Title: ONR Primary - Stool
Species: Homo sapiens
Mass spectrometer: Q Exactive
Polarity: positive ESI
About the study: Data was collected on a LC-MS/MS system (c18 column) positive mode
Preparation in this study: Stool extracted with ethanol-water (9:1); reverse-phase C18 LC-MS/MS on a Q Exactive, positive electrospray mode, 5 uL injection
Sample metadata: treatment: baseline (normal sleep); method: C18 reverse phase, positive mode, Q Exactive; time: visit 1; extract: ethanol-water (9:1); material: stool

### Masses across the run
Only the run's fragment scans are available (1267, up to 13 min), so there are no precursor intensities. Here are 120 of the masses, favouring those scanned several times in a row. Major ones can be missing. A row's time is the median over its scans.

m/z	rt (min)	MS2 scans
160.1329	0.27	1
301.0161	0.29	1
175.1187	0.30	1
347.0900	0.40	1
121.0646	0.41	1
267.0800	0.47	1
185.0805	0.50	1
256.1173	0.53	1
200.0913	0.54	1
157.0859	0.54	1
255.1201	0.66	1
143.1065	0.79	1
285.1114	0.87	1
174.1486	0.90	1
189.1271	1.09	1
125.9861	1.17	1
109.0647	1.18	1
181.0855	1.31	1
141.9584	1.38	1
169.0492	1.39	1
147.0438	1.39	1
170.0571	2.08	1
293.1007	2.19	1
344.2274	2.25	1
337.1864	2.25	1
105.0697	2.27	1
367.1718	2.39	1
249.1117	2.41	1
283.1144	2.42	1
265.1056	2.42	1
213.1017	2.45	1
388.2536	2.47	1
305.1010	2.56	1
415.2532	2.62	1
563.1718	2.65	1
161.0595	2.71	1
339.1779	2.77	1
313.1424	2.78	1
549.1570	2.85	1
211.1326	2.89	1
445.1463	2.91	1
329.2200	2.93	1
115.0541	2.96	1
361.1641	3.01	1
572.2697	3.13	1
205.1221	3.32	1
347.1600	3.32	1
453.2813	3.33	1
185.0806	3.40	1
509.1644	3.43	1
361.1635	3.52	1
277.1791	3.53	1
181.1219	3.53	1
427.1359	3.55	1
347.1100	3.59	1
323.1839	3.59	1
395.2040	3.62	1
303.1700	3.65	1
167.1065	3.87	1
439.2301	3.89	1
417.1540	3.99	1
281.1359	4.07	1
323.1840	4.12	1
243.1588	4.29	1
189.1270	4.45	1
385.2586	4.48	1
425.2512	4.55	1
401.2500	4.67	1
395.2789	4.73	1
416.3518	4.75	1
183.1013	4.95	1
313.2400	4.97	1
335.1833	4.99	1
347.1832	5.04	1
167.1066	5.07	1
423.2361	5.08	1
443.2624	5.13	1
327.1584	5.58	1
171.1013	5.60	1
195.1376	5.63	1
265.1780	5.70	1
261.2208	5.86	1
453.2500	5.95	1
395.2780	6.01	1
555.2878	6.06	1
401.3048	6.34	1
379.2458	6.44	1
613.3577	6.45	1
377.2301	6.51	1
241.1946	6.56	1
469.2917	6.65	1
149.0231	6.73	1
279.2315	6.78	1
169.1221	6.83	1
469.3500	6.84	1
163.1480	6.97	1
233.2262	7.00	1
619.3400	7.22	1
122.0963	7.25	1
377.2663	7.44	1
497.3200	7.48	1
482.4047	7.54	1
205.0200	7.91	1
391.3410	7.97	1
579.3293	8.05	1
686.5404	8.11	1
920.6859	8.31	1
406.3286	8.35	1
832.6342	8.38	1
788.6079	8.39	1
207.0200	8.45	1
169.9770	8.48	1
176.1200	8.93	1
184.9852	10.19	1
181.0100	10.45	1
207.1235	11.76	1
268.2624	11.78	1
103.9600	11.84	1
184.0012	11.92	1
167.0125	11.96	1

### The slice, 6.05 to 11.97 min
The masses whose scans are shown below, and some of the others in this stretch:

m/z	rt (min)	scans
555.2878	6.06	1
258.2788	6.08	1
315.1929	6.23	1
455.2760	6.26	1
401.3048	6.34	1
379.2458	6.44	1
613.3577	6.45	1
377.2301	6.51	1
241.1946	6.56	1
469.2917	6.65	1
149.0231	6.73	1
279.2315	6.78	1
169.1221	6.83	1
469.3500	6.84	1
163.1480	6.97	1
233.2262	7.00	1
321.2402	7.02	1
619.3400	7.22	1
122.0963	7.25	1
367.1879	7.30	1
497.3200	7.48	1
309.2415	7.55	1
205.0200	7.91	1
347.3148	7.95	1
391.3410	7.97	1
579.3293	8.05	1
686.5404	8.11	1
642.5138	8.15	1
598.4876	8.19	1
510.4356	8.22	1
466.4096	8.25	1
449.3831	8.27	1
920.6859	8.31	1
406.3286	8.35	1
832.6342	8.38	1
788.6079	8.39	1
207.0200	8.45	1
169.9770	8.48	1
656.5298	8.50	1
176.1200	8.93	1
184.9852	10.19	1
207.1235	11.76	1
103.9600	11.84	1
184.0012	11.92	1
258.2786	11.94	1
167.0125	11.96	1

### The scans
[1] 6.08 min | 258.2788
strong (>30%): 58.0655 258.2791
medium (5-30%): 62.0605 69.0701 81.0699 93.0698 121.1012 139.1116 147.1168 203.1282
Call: Ion formula C16H36NO+; adduct and structure open. Confidence 0.98.
Assigned peaks:
  258.2791 C16H36NO+ (precursor)
  81.0699 C6H9+
  69.0701 C5H9+
  62.0605 C2H8NO+
  58.0655 C3H8N+

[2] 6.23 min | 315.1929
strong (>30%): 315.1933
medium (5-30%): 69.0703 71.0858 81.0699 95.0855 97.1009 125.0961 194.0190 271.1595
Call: Ion formula C18H28NaO3+; adduct and structure open. Another ion of the same compound would help confirm this. Confidence 0.92.
Assigned peaks:
  315.1933 C18H28NaO3+ (precursor)
  125.0961 C8H13O+
  97.1009 C7H13+
  95.0855 C7H11+
  81.0699 C6H9+
  71.0858 C5H11+
  69.0703 C5H9+

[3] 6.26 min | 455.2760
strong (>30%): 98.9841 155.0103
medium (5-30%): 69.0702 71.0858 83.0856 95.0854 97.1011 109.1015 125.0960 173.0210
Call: Ion C21H44O8P+, likely [M+H]+ of C21H43O8P; structure open. Confidence 0.95. Likely class: Glycerophospholipids.
Assigned peaks:
  173.0210 C3H10O6P+
  155.0103 C3H8O5P+
  125.0960 C8H13O+
  109.1015 C8H13+
  98.9841 H4O4P+
  97.1011 C7H13+
  95.0854 C7H11+
  83.0856 C6H11+
  71.0858 C5H11+
  69.0702 C5H9+

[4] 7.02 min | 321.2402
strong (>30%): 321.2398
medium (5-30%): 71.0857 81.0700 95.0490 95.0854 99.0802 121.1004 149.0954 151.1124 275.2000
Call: Small ions: 99.0802 C6H11O+, 95.0854 C7H11+, 95.0490 C6H7O+, 81.0700 C6H9+, 71.0857 C5H11+.

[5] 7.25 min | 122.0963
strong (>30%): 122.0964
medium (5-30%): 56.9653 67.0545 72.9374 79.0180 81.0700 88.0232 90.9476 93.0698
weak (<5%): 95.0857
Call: Best ion formula, uncertain: C8H12N+.

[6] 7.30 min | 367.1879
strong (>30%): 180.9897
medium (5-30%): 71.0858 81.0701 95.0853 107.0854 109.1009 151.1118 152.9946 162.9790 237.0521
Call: Ion C16H32O7P+, likely [M+H]+ of C16H31O7P; structure open. Confidence 0.88.
Assigned peaks:
  237.0521 C8H14O6P+
  180.9897 C4H6O6P+
  162.9790 C4H4O5P+
  152.9946 C3H6O5P+
  151.1118 C10H15O+
  109.1009 C8H13+
  107.0854 C8H11+
  95.0853 C7H11+
  81.0701 C6H9+
  71.0858 C5H11+

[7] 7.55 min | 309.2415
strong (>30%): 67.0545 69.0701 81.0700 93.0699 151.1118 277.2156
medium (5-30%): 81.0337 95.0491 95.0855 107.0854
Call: Tentatively the lipid FA 18:3;O methyl ester (C19H32O3, [M+H]+). Confidence 0.63.
Assigned peaks:
  277.2156 C18H29O2+
  151.1118 C10H15O+
  107.0854 C8H11+
  95.0855 C7H11+
  95.0491 C6H7O+
  93.0699 C7H9+
  81.0700 C6H9+
  81.0337 C5H5O+
  69.0701 C5H9+
  67.0545 C5H7+

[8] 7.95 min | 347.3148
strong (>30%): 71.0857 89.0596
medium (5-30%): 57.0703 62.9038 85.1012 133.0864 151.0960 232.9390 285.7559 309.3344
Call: Tentatively 2-[2-(2-tetradecoxyethoxy)ethoxy]ethanol, CCCCCCCCCCCCCCOCCOCCOCCO or a related isomer (C20H42O4, [M+H]+). Confidence 0.52. Likely class: Organooxygen compounds.
Chance of each structure for C20H42O4 [M+H]+:
  2-[2-(2-tetradecoxyethoxy)ethoxy]ethanol, CCCCCCCCCCCCCCOCCOCCOCCO, p=41%
  none of these, p=59%
Assigned peaks:
  151.0960 C6H15O4+
  85.1012 C6H13+
  71.0857 C5H11+
  57.0703 C4H9+

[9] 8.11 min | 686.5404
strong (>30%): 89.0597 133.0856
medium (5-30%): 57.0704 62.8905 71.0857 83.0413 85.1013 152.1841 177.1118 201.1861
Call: Tentatively CCCCCCCCCCCCCCCOCCOCCOCCOCCOCCOCCOCCOCCOCCOCCO or a related isomer (C35H72O11, [M+NH4]+). Confidence 0.52. Likely class: Organooxygen compounds.
Chance of each structure for C35H72O11 [M+NH4]+:
  CCCCCCCCCCCCCCCOCCOCCOCCOCCOCCOCCOCCOCCOCCOCCO, p=40%
  none of these, p=60%
Assigned peaks:
  177.1118 C8H17O4+
  133.0856 C6H13O3+
  89.0597 C4H9O2+
  85.1013 C6H13+
  71.0857 C5H11+
  57.0704 C4H9+

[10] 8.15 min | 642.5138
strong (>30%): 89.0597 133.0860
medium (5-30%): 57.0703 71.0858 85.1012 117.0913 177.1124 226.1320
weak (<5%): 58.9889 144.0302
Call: Tentatively CCCCCCCCCCCCCCCOCCOCCOCCOCCOCCOCCOCCOCCOCCO or a related isomer (C33H68O10, [M+NH4]+). Confidence 0.59. Likely class: Organooxygen compounds.
Assigned peaks:
  177.1124 C8H17O4+
  133.0860 C6H13O3+
  117.0913 C6H13O2+
  89.0597 C4H9O2+
  85.1012 C6H13+
  71.0858 C5H11+
  57.0703 C4H9+

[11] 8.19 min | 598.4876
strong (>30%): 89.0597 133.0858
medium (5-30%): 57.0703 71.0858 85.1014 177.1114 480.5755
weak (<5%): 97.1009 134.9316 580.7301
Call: Tentatively CCCCCCCCCCCCCCCOCCOCCOCCOCCOCCOCCOCCOCCO or a related isomer (C31H64O9, [M+NH4]+). Confidence 0.62. Likely class: Organooxygen compounds.
Assigned peaks:
  97.1009 C7H13+
  85.1014 C6H13+
  71.0858 C5H11+
  57.0703 C4H9+

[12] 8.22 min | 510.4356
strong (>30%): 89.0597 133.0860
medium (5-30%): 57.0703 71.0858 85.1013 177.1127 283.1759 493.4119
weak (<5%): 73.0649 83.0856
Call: Tentatively CCCCCCCCCCCCCCCOCCOCCOCCOCCOCCOCCO or a related isomer (C27H56O7, [M+NH4]+). Confidence 0.65. Likely class: Organooxygen compounds.
Assigned peaks:
  283.1759 C12H27O7+
  85.1013 C6H13+
  83.0856 C6H11+
  71.0858 C5H11+
  57.0703 C4H9+

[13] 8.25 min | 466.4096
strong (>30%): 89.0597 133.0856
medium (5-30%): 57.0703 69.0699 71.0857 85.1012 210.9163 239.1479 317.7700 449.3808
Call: Tentatively CCCCCCCCCCCCCCCOCCOCCOCCOCCOCCO or a related isomer (C25H52O6, [M+NH4]+). Confidence 0.56. Likely class: Organooxygen compounds.
Assigned peaks:
  239.1479 C10H23O6+
  85.1012 C6H13+
  71.0857 C5H11+
  69.0699 C5H9+
  57.0703 C4H9+

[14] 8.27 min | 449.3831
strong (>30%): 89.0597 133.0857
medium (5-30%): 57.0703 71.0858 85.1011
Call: Appears at about the same time as scan 13, and the two masses fit one molecule, C25H52O6, as [M+NH4]+ there and [M+H]+ here. Tentatively CCCCCCCCCCCCCCCOCCOCCOCCOCCOCCO or a related isomer (C25H52O6, [M+H]+). Confidence 0.62. Likely class: Organooxygen compounds.
Assigned peaks:
  85.1011 C6H13+
  71.0858 C5H11+
  57.0703 C4H9+

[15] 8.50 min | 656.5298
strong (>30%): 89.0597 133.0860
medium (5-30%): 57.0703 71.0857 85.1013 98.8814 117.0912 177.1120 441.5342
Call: Tentatively CCCCCCCCCCCCCCCCOCCOCCOCCOCCOCCOCCOCCOCCOCCO or a related isomer (C34H70O10, [M+NH4]+). Confidence 0.70. Likely class: Organooxygen compounds.
Assigned peaks:
  117.0912 C6H13O2+
  85.1013 C6H13+
  71.0857 C5H11+
  57.0703 C4H9+

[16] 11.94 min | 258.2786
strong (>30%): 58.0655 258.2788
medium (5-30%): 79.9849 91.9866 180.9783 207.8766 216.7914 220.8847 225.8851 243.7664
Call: Best ion formula, uncertain: C16H36NO+.

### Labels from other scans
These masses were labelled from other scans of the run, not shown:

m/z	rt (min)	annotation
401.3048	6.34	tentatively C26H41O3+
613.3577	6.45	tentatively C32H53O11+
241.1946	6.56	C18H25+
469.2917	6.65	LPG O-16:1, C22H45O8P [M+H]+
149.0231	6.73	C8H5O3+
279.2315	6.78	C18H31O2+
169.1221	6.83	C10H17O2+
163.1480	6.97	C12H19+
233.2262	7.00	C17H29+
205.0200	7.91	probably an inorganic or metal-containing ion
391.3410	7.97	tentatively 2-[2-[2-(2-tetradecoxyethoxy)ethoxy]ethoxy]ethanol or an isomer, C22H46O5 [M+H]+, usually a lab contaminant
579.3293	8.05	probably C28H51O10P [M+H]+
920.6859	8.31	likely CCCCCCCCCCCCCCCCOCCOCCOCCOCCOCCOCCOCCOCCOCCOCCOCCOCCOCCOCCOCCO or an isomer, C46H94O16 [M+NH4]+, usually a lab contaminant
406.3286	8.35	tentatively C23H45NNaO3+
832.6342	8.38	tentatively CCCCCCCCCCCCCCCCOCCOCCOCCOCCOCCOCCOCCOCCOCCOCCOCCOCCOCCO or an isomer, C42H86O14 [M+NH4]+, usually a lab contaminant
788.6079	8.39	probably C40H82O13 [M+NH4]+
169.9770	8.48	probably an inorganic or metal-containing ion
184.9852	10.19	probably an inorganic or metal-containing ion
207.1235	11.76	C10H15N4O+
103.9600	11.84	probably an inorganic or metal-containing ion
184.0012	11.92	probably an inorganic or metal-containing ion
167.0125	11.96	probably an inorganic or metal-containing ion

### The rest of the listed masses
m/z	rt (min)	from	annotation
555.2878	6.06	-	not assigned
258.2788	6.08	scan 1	C16H36NO+
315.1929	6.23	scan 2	probably C18H28NaO3+
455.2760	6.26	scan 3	probably C21H43O8P [M+H]+
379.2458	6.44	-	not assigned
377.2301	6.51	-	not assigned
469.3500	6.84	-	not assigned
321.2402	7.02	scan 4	not assigned
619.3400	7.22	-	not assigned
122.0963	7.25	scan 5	tentatively C8H12N+
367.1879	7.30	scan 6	probably C16H31O7P [M+H]+
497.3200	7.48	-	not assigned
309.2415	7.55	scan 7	tentatively FA 18:3;O methyl ester, C19H32O3 [M+H]+
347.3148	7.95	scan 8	tentatively 2-[2-(2-tetradecoxyethoxy)ethoxy]ethanol or an isomer, C20H42O4 [M+H]+, usually a lab contaminant
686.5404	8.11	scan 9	tentatively CCCCCCCCCCCCCCCOCCOCCOCCOCCOCCOCCOCCOCCOCCOCCO or an isomer, C35H72O11 [M+NH4]+, usually a lab contaminant
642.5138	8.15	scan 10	tentatively CCCCCCCCCCCCCCCOCCOCCOCCOCCOCCOCCOCCOCCOCCO or an isomer, C33H68O10 [M+NH4]+, usually a lab contaminant
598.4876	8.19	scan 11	tentatively CCCCCCCCCCCCCCCOCCOCCOCCOCCOCCOCCOCCOCCO or an isomer, C31H64O9 [M+NH4]+, usually a lab contaminant
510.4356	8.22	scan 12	tentatively CCCCCCCCCCCCCCCOCCOCCOCCOCCOCCOCCO or an isomer, C27H56O7 [M+NH4]+, usually a lab contaminant
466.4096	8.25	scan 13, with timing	probably [M+NH4]+ of the molecule that gives 449.3831 (tentatively CCCCCCCCCCCCCCCOCCOCCOCCOCCOCCO or an isomer), usually a lab contaminant
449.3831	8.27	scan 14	tentatively CCCCCCCCCCCCCCCOCCOCCOCCOCCOCCO or an isomer, C25H52O6 [M+H]+, usually a lab contaminant
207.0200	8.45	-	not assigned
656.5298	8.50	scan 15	tentatively CCCCCCCCCCCCCCCCOCCOCCOCCOCCOCCOCCOCCOCCOCCO or an isomer, C34H70O10 [M+NH4]+, usually a lab contaminant
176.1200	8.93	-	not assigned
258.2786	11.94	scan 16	tentatively C16H36NO+

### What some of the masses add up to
- At 8.27 min, 2 masses probably come from one molecule, tentatively CCCCCCCCCCCCCCCOCCOCCOCCOCCOCCO or an isomer (C25H52O6), usually a lab contaminant: 449.3831 [M+H]+ and 466.4096 [M+NH4]+.